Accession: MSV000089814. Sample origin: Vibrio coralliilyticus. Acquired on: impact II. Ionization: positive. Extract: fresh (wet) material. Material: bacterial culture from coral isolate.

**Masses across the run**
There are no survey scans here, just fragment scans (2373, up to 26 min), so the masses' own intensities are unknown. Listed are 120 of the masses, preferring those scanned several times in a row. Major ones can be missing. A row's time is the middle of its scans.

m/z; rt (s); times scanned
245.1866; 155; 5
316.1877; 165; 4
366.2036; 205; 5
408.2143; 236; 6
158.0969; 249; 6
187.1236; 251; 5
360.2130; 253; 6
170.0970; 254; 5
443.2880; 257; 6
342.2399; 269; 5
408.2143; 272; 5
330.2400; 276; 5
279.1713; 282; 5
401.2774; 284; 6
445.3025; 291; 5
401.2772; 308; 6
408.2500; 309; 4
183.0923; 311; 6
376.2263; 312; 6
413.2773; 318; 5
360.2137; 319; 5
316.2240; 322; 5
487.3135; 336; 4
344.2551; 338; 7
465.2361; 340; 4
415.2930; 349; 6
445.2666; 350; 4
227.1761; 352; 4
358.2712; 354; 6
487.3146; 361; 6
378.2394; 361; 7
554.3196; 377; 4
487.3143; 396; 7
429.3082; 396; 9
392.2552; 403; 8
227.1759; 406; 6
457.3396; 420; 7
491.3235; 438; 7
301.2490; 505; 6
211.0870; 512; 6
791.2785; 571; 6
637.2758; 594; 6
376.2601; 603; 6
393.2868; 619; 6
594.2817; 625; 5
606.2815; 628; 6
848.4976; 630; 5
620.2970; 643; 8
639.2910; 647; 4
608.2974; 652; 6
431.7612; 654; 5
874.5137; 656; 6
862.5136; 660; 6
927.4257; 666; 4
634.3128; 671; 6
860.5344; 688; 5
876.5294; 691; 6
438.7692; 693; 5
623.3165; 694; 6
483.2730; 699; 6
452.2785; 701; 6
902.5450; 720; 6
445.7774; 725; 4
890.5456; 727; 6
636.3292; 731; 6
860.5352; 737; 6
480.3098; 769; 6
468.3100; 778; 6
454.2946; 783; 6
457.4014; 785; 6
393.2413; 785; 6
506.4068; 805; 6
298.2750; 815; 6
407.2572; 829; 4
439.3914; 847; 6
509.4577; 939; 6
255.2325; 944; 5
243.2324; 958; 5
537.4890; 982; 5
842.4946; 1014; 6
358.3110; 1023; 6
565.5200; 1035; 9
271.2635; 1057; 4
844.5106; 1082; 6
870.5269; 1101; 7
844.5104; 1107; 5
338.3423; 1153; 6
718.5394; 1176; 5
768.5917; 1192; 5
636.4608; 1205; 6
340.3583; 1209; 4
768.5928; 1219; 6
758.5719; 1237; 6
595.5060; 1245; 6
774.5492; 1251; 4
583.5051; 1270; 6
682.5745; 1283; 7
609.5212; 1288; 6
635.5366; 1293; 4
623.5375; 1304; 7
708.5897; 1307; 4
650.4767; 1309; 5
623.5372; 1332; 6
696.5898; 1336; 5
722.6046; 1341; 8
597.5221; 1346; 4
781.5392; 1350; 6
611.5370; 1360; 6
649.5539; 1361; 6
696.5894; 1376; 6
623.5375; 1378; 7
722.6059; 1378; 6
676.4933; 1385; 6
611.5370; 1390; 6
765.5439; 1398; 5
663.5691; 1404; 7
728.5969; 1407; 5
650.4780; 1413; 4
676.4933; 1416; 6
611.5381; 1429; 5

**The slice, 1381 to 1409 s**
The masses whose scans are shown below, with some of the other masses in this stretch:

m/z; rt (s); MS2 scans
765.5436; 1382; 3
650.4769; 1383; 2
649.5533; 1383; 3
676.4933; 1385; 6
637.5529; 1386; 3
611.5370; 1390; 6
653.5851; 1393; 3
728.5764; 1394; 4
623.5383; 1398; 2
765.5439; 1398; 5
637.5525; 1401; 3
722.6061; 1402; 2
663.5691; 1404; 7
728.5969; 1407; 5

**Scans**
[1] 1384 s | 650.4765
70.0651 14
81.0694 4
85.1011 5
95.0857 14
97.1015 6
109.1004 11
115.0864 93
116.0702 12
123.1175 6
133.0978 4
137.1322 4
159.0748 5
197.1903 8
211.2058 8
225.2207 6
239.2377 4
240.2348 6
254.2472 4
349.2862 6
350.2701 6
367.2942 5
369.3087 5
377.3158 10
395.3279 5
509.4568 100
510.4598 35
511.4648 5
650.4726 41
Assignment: PE 29:0, C34H68NO8P, [M+H]+; phosphatidylethanolamine by its class-specific fragments. Sum composition; the individual chains are not resolved.
Assigned peaks:
- 70.0651: C4H8N+
- 81.0694: C6H9+
- 85.1011: C6H13+
- 95.0857: C7H11+
- 97.1015: C7H13+
- 109.1004: C8H13+
- 116.0702: C5H10NO2+
- 123.1175: C9H15+
- 197.1903: C13H25O+
- 211.2058: C14H27O+
- 225.2207: C15H29O+
- 239.2377: C16H31O+
- 254.2472: C16H32NO+
- 349.2862: C19H42O3P+
- 350.2701: C21H36NO3+
- 395.3279: C21H48O4P+
- 509.4568: C32H61O4+ (loss of C2H8NO4P)
- 650.4726: precursor

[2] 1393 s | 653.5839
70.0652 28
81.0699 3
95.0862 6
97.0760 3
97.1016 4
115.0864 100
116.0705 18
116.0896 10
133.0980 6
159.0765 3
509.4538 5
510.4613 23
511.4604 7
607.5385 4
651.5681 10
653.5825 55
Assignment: C39H77N2O5+; most likely C39H76N2O5 as [M+H]+. No structure assigned. Likely class: Carboxylic acids and derivatives.
Assigned peaks:
- 70.0652: C4H8N+
- 95.0862: C7H11+
- 97.1016: C7H13+
- 115.0864: C5H11N2O+
- 116.0705: C5H10NO2+
- 133.0980: C5H13N2O2+
- 607.5385: C37H71N2O4+ (loss of C2H6O)
- 653.5825: precursor
Structure candidates for C39H76N2O5 [M+H]+, most likely first:
- 0.15 CCCCCCCCCCCCCCCCC(=O)OC(CCCCCCCCCCCCCC)CC(=O)NC(CCCN)C(=O)O
- 0.06 CC(C)CCCCCCCCCCCCCC(=O)OC(CCCCCCCCCCCC(C)C)CC(=O)NC(CCCN)C(=O)O (in silico)
- 0.03 CCCCCCCCCCCCCCCCC(=O)OC(CCCCCCCC)CCCCCCCC(=O)NC(CCCN)C(=O)O
- 0.76 something else

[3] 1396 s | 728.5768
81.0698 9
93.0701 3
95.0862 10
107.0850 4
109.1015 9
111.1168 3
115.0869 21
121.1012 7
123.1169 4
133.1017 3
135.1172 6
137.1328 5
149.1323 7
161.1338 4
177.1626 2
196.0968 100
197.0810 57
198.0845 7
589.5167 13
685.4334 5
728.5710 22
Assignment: Small ions: 149.1323 C11H17+, 137.1328 C10H17+, 135.1172 C10H15+, 121.1012 C9H13+, 115.0869 C5H11N2O+, 109.1015 C8H13+, 81.0698 C6H9+.

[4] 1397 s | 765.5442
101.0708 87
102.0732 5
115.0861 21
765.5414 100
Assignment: Ion formula probably C49H74NaO5+. Another ion of the same compound would help confirm this. Some main peaks are unassigned, so the spectrum may be mixed.

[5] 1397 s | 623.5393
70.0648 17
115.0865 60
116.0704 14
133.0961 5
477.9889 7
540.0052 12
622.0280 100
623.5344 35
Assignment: Small ions: 116.0704 C5H10NO2+, 115.0865 C5H11N2O+, 70.0648 C4H8N+.

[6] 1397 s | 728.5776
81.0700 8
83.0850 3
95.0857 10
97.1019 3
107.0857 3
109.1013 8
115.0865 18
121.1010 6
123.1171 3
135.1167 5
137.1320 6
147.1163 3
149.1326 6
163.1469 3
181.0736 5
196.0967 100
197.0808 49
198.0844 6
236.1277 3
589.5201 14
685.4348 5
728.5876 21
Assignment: Small ions: 149.1326 C11H17+, 137.1320 C10H17+, 135.1167 C10H15+, 121.1010 C9H13+, 115.0865 C5H11N2O+, 109.1013 C8H13+, 95.0857 C7H11+, 81.0700 C6H9+.

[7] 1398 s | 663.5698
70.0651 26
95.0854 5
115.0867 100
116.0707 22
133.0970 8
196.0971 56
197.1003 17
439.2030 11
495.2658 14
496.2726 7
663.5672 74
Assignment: [M+H]+ of C40H74N2O5; a weak lead is CCCCCCCC=CCCCCCCCC(=O)OC(C=CCCCCCCCC)CCCCCCC(=O)NC(CCCN)C(=O)O or something close to it.
Assigned peaks:
- 70.0651: C4H8N+
- 95.0854: C7H11+
- 115.0867: C5H11N2O+
- 116.0707: C5H10NO2+
- 133.0970: C5H13N2O2+
- 196.0971: C10H14NO3+
- 663.5672: precursor
Structure candidates for C40H74N2O5 [M+H]+, most likely first:
- 0.09 CCCCCCCC=CCCCCCCCC(=O)OC(C=CCCCCCCCC)CCCCCCC(=O)NC(CCCN)C(=O)O
- 0.07 CCCCCC=CCC=CCCCCCCCC(=O)OC(CCCCCCCC)CCCCCCCC(=O)NC(CCCN)C(=O)O
- 0.06 CCCCC=CCC=CC(CCCCCCC(=O)NC(CCCN)C(=O)O)OC(=O)CCCCCCCCCCCCCCCCC
- 0.06 CCCCCC=CCC=CCCCCCCCCCC(=O)OC(CCCCCCC)CCCCCCC(=O)NC(CCCN)C(=O)O
- 0.05 CCCCCCC=CCC=CCCCCCCCC(=O)OC(CCCCCCCC)CCCCCCC(=O)NC(CCCN)C(=O)O
- 0.67 something else

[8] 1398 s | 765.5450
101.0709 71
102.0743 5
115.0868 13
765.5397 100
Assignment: Ion formula probably C49H74NaO5+. Another ion of the same compound would help confirm this.

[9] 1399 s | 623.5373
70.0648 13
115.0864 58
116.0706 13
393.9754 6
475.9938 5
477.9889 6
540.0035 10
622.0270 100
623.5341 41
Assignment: Ion formula probably C37H71N2O5+. The call may need more than this one scan.

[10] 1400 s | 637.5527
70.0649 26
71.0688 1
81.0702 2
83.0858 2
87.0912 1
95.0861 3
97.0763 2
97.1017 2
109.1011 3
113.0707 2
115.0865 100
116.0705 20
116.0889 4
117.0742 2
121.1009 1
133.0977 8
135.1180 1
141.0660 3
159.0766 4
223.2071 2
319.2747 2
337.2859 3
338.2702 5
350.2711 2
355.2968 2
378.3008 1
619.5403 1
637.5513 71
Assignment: C38H73N2O5+; most likely C38H72N2O5 as [M+H]+. No structure assigned. Likely class: Carboxylic acids and derivatives.
Assigned peaks:
- 70.0649: C4H8N+
- 115.0865: C5H11N2O+
- 116.0705: C5H10NO2+
- 133.0977: C5H13N2O2+
- 637.5513: precursor
Structure candidates for C38H72N2O5 [M+H]+, most likely first:
- 0.12 CCCCCCCCC=CCCCCCCCC(=O)OC(CCCCCCC)CCCCCCC(=O)NC(CCCN)C(=O)O
- 0.04 CCCCCCC=CCCCCCCCC(=O)OC(CCCCCCCC)CCCCCCCC(=O)NC(CCCN)C(=O)O
- 0.04 CCCCCCCCC=CCCCCCCCC(=O)OC(CCCCCCCCCCCC)CC(=O)NC(CCCN)C(=O)O (in silico)
- 0.03 CCCCCCCCC=CCCCCCCCCCC(=O)OC(CCCCCC)CCCCCC(=O)NC(CCCN)C(=O)O
- 0.77 something else

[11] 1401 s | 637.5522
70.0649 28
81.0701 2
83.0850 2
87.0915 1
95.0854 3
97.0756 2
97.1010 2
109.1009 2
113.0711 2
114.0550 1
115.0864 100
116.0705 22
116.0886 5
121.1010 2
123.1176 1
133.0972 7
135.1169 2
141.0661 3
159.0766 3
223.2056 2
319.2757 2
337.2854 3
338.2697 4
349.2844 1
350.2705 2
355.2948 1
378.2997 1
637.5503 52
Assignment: C38H73N2O5+; most likely C38H72N2O5 as [M+H]+. No structure assigned. Likely class: Carboxylic acids and derivatives.
Assigned peaks:
- 70.0649: C4H8N+
- 115.0864: C5H11N2O+
- 116.0705: C5H10NO2+
- 133.0972: C5H13N2O2+
- 338.2697: C20H36NO3+
- 637.5503: precursor
Structure candidates for C38H72N2O5 [M+H]+, most likely first:
- 0.12 CCCCCCCCC=CCCCCCCCC(=O)OC(CCCCCCC)CCCCCCC(=O)NC(CCCN)C(=O)O
- 0.04 CCCCCCC=CCCCCCCCC(=O)OC(CCCCCCCC)CCCCCCCC(=O)NC(CCCN)C(=O)O
- 0.04 CCCCCCCCC=CCCCCCCCC(=O)OC(CCCCCCCCCCCC)CC(=O)NC(CCCN)C(=O)O (in silico)
- 0.03 CCCCCCCCC=CCCCCCCCCCC(=O)OC(CCCCCC)CCCCCC(=O)NC(CCCN)C(=O)O
- 0.77 something else

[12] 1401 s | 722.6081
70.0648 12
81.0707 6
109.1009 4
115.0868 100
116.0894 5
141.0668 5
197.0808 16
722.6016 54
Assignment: Small ions: 115.0868 C5H11N2O+, 70.0648 C4H8N+.

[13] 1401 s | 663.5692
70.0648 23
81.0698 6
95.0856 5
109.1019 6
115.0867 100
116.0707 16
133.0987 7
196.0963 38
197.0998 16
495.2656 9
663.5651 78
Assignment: [M+H]+ of C40H74N2O5; a weak lead is CCCCCCCC=CCCCCCCCC(=O)OC(C=CCCCCCCCC)CCCCCCC(=O)NC(CCCN)C(=O)O or something close to it.
Assigned peaks:
- 70.0648: C4H8N+
- 81.0698: C6H9+
- 95.0856: C7H11+
- 109.1019: C8H13+
- 115.0867: C5H11N2O+
- 116.0707: C5H10NO2+
- 196.0963: C10H14NO3+
- 663.5651: precursor
Structure candidates for C40H74N2O5 [M+H]+, most likely first:
- 0.09 CCCCCCCC=CCCCCCCCC(=O)OC(C=CCCCCCCCC)CCCCCCC(=O)NC(CCCN)C(=O)O
- 0.07 CCCCCC=CCC=CCCCCCCCC(=O)OC(CCCCCCCC)CCCCCCCC(=O)NC(CCCN)C(=O)O
- 0.06 CCCCC=CCC=CC(CCCCCCC(=O)NC(CCCN)C(=O)O)OC(=O)CCCCCCCCCCCCCCCCC
- 0.06 CCCCCC=CCC=CCCCCCCCCCC(=O)OC(CCCCCCC)CCCCCCC(=O)NC(CCCN)C(=O)O
- 0.05 CCCCCCC=CCC=CCCCCCCCC(=O)OC(CCCCCCCC)CCCCCCC(=O)NC(CCCN)C(=O)O
- 0.67 something else

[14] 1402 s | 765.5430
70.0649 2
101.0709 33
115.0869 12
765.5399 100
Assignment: Ion formula probably C49H74NaO5+. Another ion of the same compound would help confirm this.

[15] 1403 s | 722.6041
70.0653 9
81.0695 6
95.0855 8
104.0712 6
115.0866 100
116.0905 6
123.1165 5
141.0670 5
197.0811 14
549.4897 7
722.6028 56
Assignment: Small ions: 115.0866 C5H11N2O+, 104.0712 C4H10NO2+, 95.0855 C7H11+, 81.0695 C6H9+, 70.0653 C4H8N+.

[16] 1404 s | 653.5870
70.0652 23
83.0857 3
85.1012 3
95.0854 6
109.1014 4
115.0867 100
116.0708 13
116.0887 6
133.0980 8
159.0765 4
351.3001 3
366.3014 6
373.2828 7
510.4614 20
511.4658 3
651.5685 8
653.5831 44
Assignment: C39H77N2O5+; most likely C39H76N2O5 as [M+H]+. No structure assigned. Likely class: Carboxylic acids and derivatives.
Assigned peaks:
- 70.0652: C4H8N+
- 95.0854: C7H11+
- 115.0867: C5H11N2O+
- 116.0708: C5H10NO2+
- 133.0980: C5H13N2O2+
- 366.3014: C22H40NO3+
- 653.5831: precursor
Structure candidates for C39H76N2O5 [M+H]+, most likely first:
- 0.15 CCCCCCCCCCCCCCCCC(=O)OC(CCCCCCCCCCCCCC)CC(=O)NC(CCCN)C(=O)O
- 0.06 CC(C)CCCCCCCCCCCCCC(=O)OC(CCCCCCCCCCCC(C)C)CC(=O)NC(CCCN)C(=O)O (in silico)
- 0.03 CCCCCCCCCCCCCCCCC(=O)OC(CCCCCCCC)CCCCCCCC(=O)NC(CCCN)C(=O)O
- 0.76 something else

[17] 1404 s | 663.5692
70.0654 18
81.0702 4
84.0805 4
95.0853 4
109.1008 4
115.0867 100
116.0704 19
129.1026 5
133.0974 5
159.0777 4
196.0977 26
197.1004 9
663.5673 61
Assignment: [M+H]+ of C40H74N2O5; a weak lead is CCCCCCCC=CCCCCCCCC(=O)OC(C=CCCCCCCCC)CCCCCCC(=O)NC(CCCN)C(=O)O or something close to it.
Assigned peaks:
- 70.0654: C4H8N+
- 81.0702: C6H9+
- 84.0805: C5H10N+
- 95.0853: C7H11+
- 115.0867: C5H11N2O+
- 116.0704: C5H10NO2+
- 129.1026: C6H13N2O+
- 133.0974: C5H13N2O2+
- 663.5673: precursor
Structure candidates for C40H74N2O5 [M+H]+, most likely first:
- 0.09 CCCCCCCC=CCCCCCCCC(=O)OC(C=CCCCCCCCC)CCCCCCC(=O)NC(CCCN)C(=O)O
- 0.07 CCCCCC=CCC=CCCCCCCCC(=O)OC(CCCCCCCC)CCCCCCCC(=O)NC(CCCN)C(=O)O
- 0.06 CCCCC=CCC=CC(CCCCCCC(=O)NC(CCCN)C(=O)O)OC(=O)CCCCCCCCCCCCCCCCC
- 0.06 CCCCCC=CCC=CCCCCCCCCCC(=O)OC(CCCCCCC)CCCCCCC(=O)NC(CCCN)C(=O)O
- 0.05 CCCCCCC=CCC=CCCCCCCCC(=O)OC(CCCCCCCC)CCCCCCC(=O)NC(CCCN)C(=O)O
- 0.67 something else

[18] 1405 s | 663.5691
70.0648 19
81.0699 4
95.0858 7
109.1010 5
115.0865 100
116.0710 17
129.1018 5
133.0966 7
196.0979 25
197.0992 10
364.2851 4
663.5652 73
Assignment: [M+H]+ of C40H74N2O5; a weak lead is CCCCCCCC=CCCCCCCCC(=O)OC(C=CCCCCCCCC)CCCCCCC(=O)NC(CCCN)C(=O)O or something close to it.
Assigned peaks:
- 70.0648: C4H8N+
- 81.0699: C6H9+
- 95.0858: C7H11+
- 109.1010: C8H13+
- 115.0865: C5H11N2O+
- 116.0710: C5H10NO2+
- 129.1018: C6H13N2O+
- 133.0966: C5H13N2O2+
- 364.2851: C22H38NO3+
- 663.5652: precursor
Structure candidates for C40H74N2O5 [M+H]+, most likely first:
- 0.09 CCCCCCCC=CCCCCCCCC(=O)OC(C=CCCCCCCCC)CCCCCCC(=O)NC(CCCN)C(=O)O
- 0.07 CCCCCC=CCC=CCCCCCCCC(=O)OC(CCCCCCCC)CCCCCCCC(=O)NC(CCCN)C(=O)O
- 0.06 CCCCC=CCC=CC(CCCCCCC(=O)NC(CCCN)C(=O)O)OC(=O)CCCCCCCCCCCCCCCCC
- 0.06 CCCCCC=CCC=CCCCCCCCCCC(=O)OC(CCCCCCC)CCCCCCC(=O)NC(CCCN)C(=O)O
- 0.05 CCCCCCC=CCC=CCCCCCCCC(=O)OC(CCCCCCCC)CCCCCCC(=O)NC(CCCN)C(=O)O
- 0.67 something else

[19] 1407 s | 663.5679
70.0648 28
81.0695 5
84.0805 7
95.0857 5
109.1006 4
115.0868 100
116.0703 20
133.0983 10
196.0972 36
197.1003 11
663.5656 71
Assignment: [M+H]+ of C40H74N2O5; a weak lead is CCCCCCCC=CCCCCCCCC(=O)OC(C=CCCCCCCCC)CCCCCCC(=O)NC(CCCN)C(=O)O or something close to it.
Assigned peaks:
- 70.0648: C4H8N+
- 81.0695: C6H9+
- 84.0805: C5H10N+
- 95.0857: C7H11+
- 109.1006: C8H13+
- 115.0868: C5H11N2O+
- 116.0703: C5H10NO2+
- 196.0972: C10H14NO3+
- 663.5656: precursor
Structure candidates for C40H74N2O5 [M+H]+, most likely first:
- 0.09 CCCCCCCC=CCCCCCCCC(=O)OC(C=CCCCCCCCC)CCCCCCC(=O)NC(CCCN)C(=O)O
- 0.07 CCCCCC=CCC=CCCCCCCCC(=O)OC(CCCCCCCC)CCCCCCCC(=O)NC(CCCN)C(=O)O
- 0.06 CCCCC=CCC=CC(CCCCCCC(=O)NC(CCCN)C(=O)O)OC(=O)CCCCCCCCCCCCCCCCC
- 0.06 CCCCCC=CCC=CCCCCCCCCCC(=O)OC(CCCCCCC)CCCCCCC(=O)NC(CCCN)C(=O)O
- 0.05 CCCCCCC=CCC=CCCCCCCCC(=O)OC(CCCCCCCC)CCCCCCC(=O)NC(CCCN)C(=O)O
- 0.67 something else

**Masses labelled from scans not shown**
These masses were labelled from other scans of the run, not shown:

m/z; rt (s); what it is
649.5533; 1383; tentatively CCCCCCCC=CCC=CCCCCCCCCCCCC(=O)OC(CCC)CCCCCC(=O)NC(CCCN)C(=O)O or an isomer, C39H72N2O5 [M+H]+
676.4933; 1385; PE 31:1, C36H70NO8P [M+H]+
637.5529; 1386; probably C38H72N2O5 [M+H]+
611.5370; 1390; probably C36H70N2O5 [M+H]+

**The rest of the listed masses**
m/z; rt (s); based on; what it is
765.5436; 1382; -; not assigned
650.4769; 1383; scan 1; PE 29:0, C34H68NO8P [M+H]+
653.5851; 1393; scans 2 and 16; probably C39H76N2O5 [M+H]+
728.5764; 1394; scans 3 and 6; not assigned
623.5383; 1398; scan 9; tentatively C37H71N2O5+
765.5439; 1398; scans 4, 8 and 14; tentatively C49H74NaO5+ (the spectrum may be mixed)
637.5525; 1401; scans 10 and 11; probably C38H72N2O5 [M+H]+
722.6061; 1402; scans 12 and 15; not assigned
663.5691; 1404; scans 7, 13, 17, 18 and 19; tentatively CCCCCCCC=CCCCCCCCC(=O)OC(C=CCCCCCCCC)CCCCCCC(=O)NC(CCCN)C(=O)O or an isomer, C40H74N2O5 [M+H]+
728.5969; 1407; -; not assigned